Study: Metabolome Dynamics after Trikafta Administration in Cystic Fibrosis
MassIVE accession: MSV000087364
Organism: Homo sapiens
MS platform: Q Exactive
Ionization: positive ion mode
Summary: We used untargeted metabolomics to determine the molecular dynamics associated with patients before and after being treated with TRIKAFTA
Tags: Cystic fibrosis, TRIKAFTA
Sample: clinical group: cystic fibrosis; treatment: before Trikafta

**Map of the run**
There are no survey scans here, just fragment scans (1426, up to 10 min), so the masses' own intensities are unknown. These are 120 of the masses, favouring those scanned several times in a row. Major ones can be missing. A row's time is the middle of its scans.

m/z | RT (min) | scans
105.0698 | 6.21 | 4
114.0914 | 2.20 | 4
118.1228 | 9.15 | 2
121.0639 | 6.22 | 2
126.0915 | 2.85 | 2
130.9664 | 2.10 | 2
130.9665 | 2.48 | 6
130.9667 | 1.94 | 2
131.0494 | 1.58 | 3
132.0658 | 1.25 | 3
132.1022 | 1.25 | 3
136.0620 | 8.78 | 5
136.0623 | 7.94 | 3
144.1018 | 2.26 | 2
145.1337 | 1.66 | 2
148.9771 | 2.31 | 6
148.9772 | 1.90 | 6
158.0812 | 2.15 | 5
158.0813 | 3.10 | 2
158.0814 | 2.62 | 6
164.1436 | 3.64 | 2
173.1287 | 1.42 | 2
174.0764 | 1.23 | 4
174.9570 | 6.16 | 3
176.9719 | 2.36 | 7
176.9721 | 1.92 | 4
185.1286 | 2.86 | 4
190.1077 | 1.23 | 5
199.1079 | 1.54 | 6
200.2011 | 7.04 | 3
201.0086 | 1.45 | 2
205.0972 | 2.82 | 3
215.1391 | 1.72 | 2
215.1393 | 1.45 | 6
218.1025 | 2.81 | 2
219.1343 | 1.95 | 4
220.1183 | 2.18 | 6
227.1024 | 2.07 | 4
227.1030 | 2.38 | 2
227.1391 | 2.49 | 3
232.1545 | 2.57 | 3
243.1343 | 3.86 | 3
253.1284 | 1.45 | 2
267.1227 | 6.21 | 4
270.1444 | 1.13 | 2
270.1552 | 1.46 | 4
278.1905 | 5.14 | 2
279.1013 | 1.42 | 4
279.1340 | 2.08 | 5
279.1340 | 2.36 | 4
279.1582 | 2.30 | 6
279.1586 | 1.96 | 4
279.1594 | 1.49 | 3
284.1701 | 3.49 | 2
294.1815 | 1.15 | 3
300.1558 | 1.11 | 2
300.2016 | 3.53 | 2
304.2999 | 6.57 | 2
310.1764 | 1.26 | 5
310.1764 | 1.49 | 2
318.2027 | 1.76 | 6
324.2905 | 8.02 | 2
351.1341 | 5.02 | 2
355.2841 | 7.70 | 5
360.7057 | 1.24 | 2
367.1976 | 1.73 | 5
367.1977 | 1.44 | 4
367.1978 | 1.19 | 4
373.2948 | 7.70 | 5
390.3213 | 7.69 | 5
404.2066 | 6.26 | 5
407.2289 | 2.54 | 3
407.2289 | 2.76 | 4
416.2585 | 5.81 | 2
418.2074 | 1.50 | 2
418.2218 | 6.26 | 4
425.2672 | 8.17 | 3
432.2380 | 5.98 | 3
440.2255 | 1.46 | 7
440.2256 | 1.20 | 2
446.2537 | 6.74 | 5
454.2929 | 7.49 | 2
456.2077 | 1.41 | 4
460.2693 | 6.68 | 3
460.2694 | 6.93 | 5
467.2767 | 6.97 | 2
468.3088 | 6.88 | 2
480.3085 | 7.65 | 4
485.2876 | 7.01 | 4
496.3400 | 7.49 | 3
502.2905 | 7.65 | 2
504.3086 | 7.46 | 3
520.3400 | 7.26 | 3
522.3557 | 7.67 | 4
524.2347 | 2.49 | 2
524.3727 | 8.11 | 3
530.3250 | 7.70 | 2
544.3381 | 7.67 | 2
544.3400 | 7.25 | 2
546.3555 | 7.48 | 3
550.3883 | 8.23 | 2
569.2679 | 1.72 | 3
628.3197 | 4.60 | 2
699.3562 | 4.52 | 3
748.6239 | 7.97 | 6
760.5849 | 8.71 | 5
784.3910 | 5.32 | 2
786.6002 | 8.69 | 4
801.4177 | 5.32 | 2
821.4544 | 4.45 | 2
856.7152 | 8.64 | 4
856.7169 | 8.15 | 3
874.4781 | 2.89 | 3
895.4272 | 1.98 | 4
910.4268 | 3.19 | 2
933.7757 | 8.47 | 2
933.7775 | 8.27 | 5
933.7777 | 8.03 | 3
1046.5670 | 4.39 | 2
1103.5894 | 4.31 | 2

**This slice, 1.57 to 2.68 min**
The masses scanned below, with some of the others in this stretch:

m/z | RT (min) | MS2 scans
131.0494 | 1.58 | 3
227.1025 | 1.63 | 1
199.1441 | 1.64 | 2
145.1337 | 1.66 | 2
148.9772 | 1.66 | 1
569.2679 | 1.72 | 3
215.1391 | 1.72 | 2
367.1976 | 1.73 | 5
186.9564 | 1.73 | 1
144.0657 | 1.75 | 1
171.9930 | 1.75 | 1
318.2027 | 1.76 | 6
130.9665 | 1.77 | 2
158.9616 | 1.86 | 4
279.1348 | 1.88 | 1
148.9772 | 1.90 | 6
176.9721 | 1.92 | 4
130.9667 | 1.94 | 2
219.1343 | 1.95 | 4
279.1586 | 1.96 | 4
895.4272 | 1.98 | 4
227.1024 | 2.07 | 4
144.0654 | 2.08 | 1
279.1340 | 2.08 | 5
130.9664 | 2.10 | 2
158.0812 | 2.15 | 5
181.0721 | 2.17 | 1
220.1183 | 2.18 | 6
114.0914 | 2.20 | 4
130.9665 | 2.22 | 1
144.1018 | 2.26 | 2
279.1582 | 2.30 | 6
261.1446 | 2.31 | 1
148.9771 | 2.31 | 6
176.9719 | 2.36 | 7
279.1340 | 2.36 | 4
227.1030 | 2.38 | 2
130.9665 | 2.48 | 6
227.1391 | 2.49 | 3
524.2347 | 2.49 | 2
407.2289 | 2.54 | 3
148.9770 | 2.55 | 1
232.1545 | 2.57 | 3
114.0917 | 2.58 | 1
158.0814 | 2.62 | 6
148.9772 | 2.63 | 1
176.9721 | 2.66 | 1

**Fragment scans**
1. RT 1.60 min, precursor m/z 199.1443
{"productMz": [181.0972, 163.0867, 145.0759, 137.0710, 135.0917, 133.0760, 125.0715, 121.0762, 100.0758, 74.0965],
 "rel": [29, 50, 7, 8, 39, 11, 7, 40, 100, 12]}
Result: Ion formula C10H19N2O2+; adduct and structure open.
Peak assignments: 74.0965 = C4H12N+ (C6H7NO2 lost); 100.0758 = C5H10NO+ (C5H9NO lost); 121.0762 = C7H9N2+; 125.0715 = C6H9N2O+ (C4H10O lost); 133.0760 = C8H9N2+; 135.0917 = C8H11N2+; 137.0710 = C7H9N2O+

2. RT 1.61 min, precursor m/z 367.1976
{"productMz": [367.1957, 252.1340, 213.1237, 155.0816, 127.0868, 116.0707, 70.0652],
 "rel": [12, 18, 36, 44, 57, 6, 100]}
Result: Tentatively NCC(=O)N1CCCC1C(=O)N1CCCC1C(=O)N1CCCC1C(=O)O or a related isomer (C17H26N4O5, [M+H]+). Class: Polypeptides.
Peak assignments: 70.0652 = C4H8N+; 116.0707 = C5H10NO2+; 127.0868 = C6H11N2O+; 155.0816 = C7H11N2O2+; 213.1237 = C10H17N2O3+ (C7H10N2O2 lost); 252.1340 = C12H18N3O3+ (C5H9NO2 lost); 367.1957 = C17H27N4O5+ (precursor)

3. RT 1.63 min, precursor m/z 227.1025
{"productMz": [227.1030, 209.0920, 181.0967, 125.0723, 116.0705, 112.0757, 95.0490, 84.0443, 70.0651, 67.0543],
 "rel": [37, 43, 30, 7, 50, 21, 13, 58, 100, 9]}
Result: [M+H]+, C10H14N2O4, O=C(O)C1CCCN1C(=O)C1CCC(=O)N1, PyroGlu-Pro [level 2]. Class: Carboxylic acids and derivatives.
Peak assignments: 70.0651 = C4H8N+ pyrrolinium (proline/pyrrolidine immonium); 84.0443 = C4H6NO+ from *C1CCC(=O)N1; 116.0705 = C5H10NO2+ (C5H5NO2 lost); 181.0967 = C9H13N2O2+ (CH2O2 lost); 209.0920 = C10H13N2O3+ (H2O lost); 227.1030 = C10H15N2O4+ (precursor)

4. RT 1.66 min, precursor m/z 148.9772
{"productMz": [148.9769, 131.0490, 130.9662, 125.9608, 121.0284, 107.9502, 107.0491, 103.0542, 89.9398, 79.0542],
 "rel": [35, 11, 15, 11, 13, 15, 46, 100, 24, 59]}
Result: Reads as iron adduct ion (FeC2H7NO3+).

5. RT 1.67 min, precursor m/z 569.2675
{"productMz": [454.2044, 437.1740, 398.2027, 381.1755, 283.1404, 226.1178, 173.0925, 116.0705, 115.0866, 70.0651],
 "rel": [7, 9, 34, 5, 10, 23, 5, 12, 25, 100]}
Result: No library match. Formula candidates: C22H41N4O13+ 0.18. By mass alone: 116.0705 C5H10NO2+, 115.0866 C5H11N2O+, 70.0651 C4H8N+. Possible markers: 70.0651 (proline immonium).

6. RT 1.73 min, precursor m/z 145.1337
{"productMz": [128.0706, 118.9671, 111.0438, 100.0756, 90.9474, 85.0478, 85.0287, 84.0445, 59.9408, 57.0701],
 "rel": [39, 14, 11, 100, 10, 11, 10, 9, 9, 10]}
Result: C7H17N2O+; most likely C7H16N2O as [M+H]+. No structure assigned.
Peak assignments: 57.0701 = C4H9+ (C3H8N2O lost); 100.0756 = C5H10NO+ (C2H7N lost)

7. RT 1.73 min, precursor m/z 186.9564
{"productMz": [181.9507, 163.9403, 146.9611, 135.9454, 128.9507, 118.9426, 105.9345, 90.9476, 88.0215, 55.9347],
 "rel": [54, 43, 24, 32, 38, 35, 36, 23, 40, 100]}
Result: Reads as inorganic or metal-containing ion.

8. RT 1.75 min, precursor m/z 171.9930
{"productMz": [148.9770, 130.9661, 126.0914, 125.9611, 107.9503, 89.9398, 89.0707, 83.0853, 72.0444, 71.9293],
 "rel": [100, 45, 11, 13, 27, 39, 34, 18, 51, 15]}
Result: Reads as inorganic or metal-containing ion.

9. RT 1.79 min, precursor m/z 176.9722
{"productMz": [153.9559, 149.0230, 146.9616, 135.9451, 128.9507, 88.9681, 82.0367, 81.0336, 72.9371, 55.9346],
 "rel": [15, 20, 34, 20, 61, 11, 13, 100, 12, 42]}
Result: Reads as inorganic or metal-containing ion.

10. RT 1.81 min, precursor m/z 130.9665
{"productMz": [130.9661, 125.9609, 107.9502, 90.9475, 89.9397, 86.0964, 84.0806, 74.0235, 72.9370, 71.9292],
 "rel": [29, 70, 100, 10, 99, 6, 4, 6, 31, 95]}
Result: Reads as inorganic or metal-containing ion.

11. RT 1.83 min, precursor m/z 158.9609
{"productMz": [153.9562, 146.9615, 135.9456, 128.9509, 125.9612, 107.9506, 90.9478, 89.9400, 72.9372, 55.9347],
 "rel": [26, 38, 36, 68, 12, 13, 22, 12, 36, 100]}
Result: Reads as inorganic or metal-containing ion.

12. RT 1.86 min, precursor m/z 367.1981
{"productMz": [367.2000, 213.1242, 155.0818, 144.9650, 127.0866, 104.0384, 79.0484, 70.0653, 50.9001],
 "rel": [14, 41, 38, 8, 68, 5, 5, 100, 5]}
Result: Tentatively NCC(=O)N1CCCC1C(=O)N1CCCC1C(=O)N1CCCC1C(=O)O or a related isomer (C17H26N4O5, [M+H]+). Class: Polypeptides.
Peak assignments: 70.0653 = C4H8N+; 127.0866 = C6H11N2O+; 155.0818 = C7H11N2O2+; 213.1242 = C10H17N2O3+ (C7H10N2O2 lost); 367.2000 = C17H27N4O5+ (precursor)

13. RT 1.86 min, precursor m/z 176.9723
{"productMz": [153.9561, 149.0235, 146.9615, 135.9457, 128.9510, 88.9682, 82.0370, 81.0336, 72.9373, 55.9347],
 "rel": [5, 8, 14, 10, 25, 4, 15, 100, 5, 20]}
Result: Reads as inorganic or metal-containing ion.

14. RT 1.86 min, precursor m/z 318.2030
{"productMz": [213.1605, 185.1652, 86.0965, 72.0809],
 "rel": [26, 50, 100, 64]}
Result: C14H28N3O5+; most likely C14H27N3O5 as [M+H]+. No structure assigned. Class: Polypeptides.
Candidates for C14H27N3O5 [M+H]+, with the chance of each: 0.13 Val-Ile-Ser, CCC(C)C(NC(=O)C(N)C(C)C)C(=O)NC(CO)C(=O)O; 0.06 Val-Leu-Ser, CC(C)CC(NC(=O)C(N)C(C)C)C(=O)NC(CO)C(=O)O; 0.06 Ile-Val-Ser, CCC(C)C(N)C(=O)NC(C(=O)NC(CO)C(=O)O)C(C)C; 0.03 Leu-Val-Ser, CC(C)CC(N)C(=O)NC(C(=O)NC(CO)C(=O)O)C(C)C; 0.72 something else
Peak assignments: 72.0809 = C4H10N+; 86.0965 = C5H12N+; 185.1652 = C10H21N2O+ (C4H7NO4 lost); 213.1605 = C11H21N2O2+ (C3H7NO3 lost)

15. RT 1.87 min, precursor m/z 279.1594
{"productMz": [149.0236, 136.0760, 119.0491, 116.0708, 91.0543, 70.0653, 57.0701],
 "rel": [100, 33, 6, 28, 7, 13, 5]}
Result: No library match. No formula scored well. By mass alone: 116.0708 C5H10NO2+, 91.0543 C7H7+, 70.0653 C4H8N+, 57.0701 C4H9+.

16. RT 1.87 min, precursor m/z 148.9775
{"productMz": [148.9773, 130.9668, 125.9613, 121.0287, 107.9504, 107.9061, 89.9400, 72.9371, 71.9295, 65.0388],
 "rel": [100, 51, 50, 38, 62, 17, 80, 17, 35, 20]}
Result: Reads as inorganic or metal-containing ion.

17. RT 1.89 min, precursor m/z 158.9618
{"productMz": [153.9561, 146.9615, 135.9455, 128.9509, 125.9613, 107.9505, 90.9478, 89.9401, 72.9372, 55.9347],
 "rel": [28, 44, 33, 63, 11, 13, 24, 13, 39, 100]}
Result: Reads as salt cluster ion.

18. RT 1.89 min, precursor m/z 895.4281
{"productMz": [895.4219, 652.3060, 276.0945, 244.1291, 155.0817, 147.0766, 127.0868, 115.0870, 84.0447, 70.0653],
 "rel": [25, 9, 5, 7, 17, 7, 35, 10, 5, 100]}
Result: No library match. No formula scored well. By mass alone: 155.0817 C7H11N2O2+, 147.0766 C5H11N2O3+, 127.0868 C6H11N2O+, 115.0870 C5H11N2O+, 84.0447 C4H6NO+, 70.0653 C4H8N+. Possible markers: 70.0653 (proline immonium).

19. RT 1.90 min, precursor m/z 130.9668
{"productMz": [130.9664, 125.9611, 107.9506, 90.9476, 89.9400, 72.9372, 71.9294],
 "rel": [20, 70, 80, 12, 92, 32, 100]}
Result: Reads as inorganic or metal-containing ion.

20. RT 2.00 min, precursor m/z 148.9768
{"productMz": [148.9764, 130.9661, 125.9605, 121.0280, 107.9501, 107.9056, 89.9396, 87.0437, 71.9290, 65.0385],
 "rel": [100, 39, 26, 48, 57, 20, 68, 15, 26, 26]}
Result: Reads as inorganic or metal-containing ion.

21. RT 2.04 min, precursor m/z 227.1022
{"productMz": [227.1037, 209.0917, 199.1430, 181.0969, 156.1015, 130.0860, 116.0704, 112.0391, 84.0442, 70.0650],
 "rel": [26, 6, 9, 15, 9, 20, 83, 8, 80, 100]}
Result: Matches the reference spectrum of PyroGlu-Pro. Formula C10H14N2O4, ion [M+H]+, structure O=C1CCC(C(=O)N2CCCC2C(=O)O)N1. (Organic acids and derivatives > Carboxylic acids and derivatives).
Peak assignments: 70.0650 = C4H8N+ pyrrolinium (proline/pyrrolidine immonium); 84.0442 = C4H6NO+ from *C1CCC(=O)N1; 116.0704 = C5H10NO2+ (C5H5NO2 lost); 181.0969 = C9H13N2O2+ (CH2O2 lost); 209.0917 = C10H13N2O3+ (H2O lost); 227.1037 = C10H15N2O4+ (precursor)

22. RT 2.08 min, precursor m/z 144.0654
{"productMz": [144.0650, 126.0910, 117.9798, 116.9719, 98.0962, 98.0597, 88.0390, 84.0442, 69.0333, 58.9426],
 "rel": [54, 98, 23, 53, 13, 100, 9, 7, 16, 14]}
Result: C6H10NO3+; most likely C6H9NO3 as [M+H]+. No structure assigned. Much of the strong signal is not assigned to this ion.

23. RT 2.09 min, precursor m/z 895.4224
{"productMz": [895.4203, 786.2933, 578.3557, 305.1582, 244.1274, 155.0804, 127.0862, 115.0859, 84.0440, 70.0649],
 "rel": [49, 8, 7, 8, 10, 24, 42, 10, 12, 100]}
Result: Ion formula probably C37H59N12O14+.
Peak assignments: 70.0649 = C4H8N+; 84.0440 = C4H6NO+; 115.0859 = C5H11N2O+; 127.0862 = C6H11N2O+; 155.0804 = C5H9N5O+•; 895.4203 = C37H59N12O14+ (precursor)

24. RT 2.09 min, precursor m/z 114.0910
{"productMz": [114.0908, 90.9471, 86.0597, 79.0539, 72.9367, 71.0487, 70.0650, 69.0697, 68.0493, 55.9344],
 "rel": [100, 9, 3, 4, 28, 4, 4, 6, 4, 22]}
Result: C6H12NO+; most likely C6H11NO as [M+H]+. No structure assigned.

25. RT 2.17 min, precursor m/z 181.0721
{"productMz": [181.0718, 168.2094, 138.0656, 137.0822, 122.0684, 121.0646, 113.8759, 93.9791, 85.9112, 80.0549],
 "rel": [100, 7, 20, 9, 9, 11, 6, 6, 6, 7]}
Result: Tentatively Theobromine, Cn1cnc2c1c(=O)[nH]c(=O)n2C (C7H8N4O2, [M+H]+).

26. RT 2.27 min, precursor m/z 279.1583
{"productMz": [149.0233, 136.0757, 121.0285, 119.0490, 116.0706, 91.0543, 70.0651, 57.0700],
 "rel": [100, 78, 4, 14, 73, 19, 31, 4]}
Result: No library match. Formula candidates: C10H24N4O3P+ 0.51. The first would be C10H23N4O3P as [M+H]+. Assuming C10H24N4O3P+: assigned ions: 91.0543 C7H7+, 70.0651 C4H8N+, 57.0700 C4H9+.

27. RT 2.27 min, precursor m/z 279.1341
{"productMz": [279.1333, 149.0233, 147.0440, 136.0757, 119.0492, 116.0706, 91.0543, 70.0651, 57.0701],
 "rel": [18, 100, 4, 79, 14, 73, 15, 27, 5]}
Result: C14H19N2O4+; most likely C14H18N2O4 as [M+H]+. No structure assigned.
Candidates for C14H18N2O4 [M+H]+, with the chance of each: 0.26 tyrosyl-proline, NC(Cc1ccc(O)cc1)C(=O)N1CCCC1C(=O)O; 0.74 something else
Peak assignments: 57.0701 = C4H9+; 70.0651 = C4H8N+; 91.0543 = C7H7+ (C7H12N2O4 lost); 116.0706 = C5H10NO2+ (C9H9NO2 lost); 119.0492 = C8H7O+ (C6H12N2O3 lost); 136.0757 = C8H10NO+ (C6H9NO3 lost); 147.0440 = C9H7O2+ (C5H12N2O2 lost); 149.0233 = C8H5O3+ (C6H14N2O lost); 279.1333 = C14H19N2O4+ (precursor)

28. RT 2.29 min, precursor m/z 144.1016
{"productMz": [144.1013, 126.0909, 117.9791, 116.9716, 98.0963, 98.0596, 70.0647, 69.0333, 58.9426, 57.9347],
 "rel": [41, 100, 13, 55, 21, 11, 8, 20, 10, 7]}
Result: Ion formula C7H14NO2+; adduct and structure open.
Peak assignments: 69.0333 = C4H5O+ (C3H9NO lost); 70.0647 = C4H8N+ (C3H6O2 lost); 98.0596 = C5H8NO+ (C2H6O lost); 98.0963 = C6H12N+ (CH2O2 lost); 126.0909 = C7H12NO+ (H2O lost); 144.1013 = C7H14NO2+ (precursor)

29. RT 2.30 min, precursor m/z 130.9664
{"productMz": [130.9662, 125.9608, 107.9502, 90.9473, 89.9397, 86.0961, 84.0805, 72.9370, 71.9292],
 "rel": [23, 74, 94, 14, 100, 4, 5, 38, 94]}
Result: Reads as inorganic or metal-containing ion.

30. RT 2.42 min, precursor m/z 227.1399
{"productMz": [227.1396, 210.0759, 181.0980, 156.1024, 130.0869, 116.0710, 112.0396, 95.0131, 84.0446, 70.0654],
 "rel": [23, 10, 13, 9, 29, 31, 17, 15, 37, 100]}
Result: C11H19N2O3+; most likely C11H18N2O3 as [M+H]+. No structure assigned. Class: Carboxylic acids and derivatives.
Peak assignments: 70.0654 = C4H8N+ (C7H11NO3 lost); 84.0446 = C4H6NO+ (C7H13NO2 lost); 95.0131 = C5H3O2+ (C6H16N2O lost); 112.0396 = C5H6NO2+ (C6H13NO lost); 116.0710 = C5H10NO2+ (C6H9NO lost); 130.0869 = C6H12NO2+ (C5H7NO lost); 156.1024 = C8H14NO2+ (C3H5NO lost); 181.0980 = C9H13N2O2+ (C2H6O lost); 227.1396 = C11H19N2O3+ (precursor)

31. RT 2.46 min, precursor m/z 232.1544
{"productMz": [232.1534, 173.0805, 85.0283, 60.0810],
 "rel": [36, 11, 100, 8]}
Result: [M+H]+ of CAR 4:0, C11H21NO4 (rule-based lipid annotation).
Peak assignments: 60.0810 = C3H10N+ (C8H12O4 lost); 85.0283 = C4H5O2+ (C7H17NO2 lost); 173.0805 = C8H13O4+ (C3H9N lost); 232.1534 = C11H22NO4+ (precursor)

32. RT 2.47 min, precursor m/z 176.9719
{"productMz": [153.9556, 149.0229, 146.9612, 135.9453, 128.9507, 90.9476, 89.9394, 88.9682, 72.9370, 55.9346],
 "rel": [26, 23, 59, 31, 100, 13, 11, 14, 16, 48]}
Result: Reads as inorganic or metal-containing ion.

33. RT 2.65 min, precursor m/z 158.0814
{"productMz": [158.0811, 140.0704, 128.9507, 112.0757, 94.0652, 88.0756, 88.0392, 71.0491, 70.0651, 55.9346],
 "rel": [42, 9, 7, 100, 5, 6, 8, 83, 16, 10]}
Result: C7H12NO3+; most likely C7H11NO3 as [M+H]+. No structure assigned.
Peak assignments: 70.0651 = C4H8N+ (C3H4O3 lost); 71.0491 = C4H7O+ (C3H5NO2 lost); 88.0392 = C3H6NO2+ (C4H6O lost); 88.0756 = C4H10NO+ (C3H2O2 lost); 94.0652 = C6H8N+ (CH2O2 + H2O lost); 112.0757 = C6H10NO+ (CH2O2 lost); 140.0704 = C7H10NO2+ (H2O lost); 158.0811 = C7H12NO3+ (precursor)

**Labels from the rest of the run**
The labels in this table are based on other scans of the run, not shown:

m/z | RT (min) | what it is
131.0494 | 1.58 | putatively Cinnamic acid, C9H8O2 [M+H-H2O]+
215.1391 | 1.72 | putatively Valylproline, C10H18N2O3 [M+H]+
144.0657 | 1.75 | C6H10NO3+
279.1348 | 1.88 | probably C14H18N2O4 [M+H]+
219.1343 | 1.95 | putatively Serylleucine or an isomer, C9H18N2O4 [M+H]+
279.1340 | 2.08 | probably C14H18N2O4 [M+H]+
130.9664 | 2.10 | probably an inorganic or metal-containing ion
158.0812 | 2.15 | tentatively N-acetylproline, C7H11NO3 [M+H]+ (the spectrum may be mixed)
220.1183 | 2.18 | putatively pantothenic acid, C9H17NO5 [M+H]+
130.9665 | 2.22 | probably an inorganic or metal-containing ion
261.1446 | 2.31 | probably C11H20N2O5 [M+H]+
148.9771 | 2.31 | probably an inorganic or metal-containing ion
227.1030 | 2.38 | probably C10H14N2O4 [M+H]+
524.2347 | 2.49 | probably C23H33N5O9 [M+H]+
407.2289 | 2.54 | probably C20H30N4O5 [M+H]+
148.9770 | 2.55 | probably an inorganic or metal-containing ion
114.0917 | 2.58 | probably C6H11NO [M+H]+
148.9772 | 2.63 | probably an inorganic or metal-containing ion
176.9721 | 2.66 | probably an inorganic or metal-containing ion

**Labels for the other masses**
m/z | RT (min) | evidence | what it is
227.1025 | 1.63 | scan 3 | putatively PyroGlu-Pro, C10H14N2O4 [M+H]+
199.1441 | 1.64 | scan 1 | C10H19N2O2+
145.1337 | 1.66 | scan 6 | probably C7H16N2O [M+H]+
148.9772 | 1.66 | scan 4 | probably an iron adduct ion
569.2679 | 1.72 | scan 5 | not assigned
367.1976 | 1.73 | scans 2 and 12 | tentatively NCC(=O)N1CCCC1C(=O)N1CCCC1C(=O)N1CCCC1C(=O)O or an isomer, C17H26N4O5 [M+H]+
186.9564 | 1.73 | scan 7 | probably an inorganic or metal-containing ion
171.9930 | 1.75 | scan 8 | probably an inorganic or metal-containing ion
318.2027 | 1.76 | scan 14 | probably C14H27N3O5 [M+H]+
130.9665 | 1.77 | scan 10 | probably an inorganic or metal-containing ion
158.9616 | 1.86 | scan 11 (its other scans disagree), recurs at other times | probably an inorganic or metal-containing ion (perhaps background, or a peak's tail)
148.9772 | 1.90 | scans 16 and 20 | probably an inorganic or metal-containing ion
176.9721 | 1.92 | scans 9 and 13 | probably an inorganic or metal-containing ion
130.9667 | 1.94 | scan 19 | probably an inorganic or metal-containing ion
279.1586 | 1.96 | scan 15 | not assigned
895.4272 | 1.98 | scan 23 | tentatively C37H59N12O14+
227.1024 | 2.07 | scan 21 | putatively PyroGlu-Pro, C10H14N2O4 [M+H]+
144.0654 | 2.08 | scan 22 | probably C6H9NO3 [M+H]+ (the spectrum may be mixed)
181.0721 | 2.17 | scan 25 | tentatively Theobromine, C7H8N4O2 [M+H]+
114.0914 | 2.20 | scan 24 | probably C6H11NO [M+H]+
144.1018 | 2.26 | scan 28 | C7H14NO2+
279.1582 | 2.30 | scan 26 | not assigned
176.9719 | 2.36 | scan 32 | probably an inorganic or metal-containing ion
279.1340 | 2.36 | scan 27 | probably C14H18N2O4 [M+H]+
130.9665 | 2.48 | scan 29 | probably an inorganic or metal-containing ion
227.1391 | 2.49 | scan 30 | probably C11H18N2O3 [M+H]+
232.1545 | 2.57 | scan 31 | CAR 4:0, C11H21NO4 [M+H]+
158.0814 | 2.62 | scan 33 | probably C7H11NO3 [M+H]+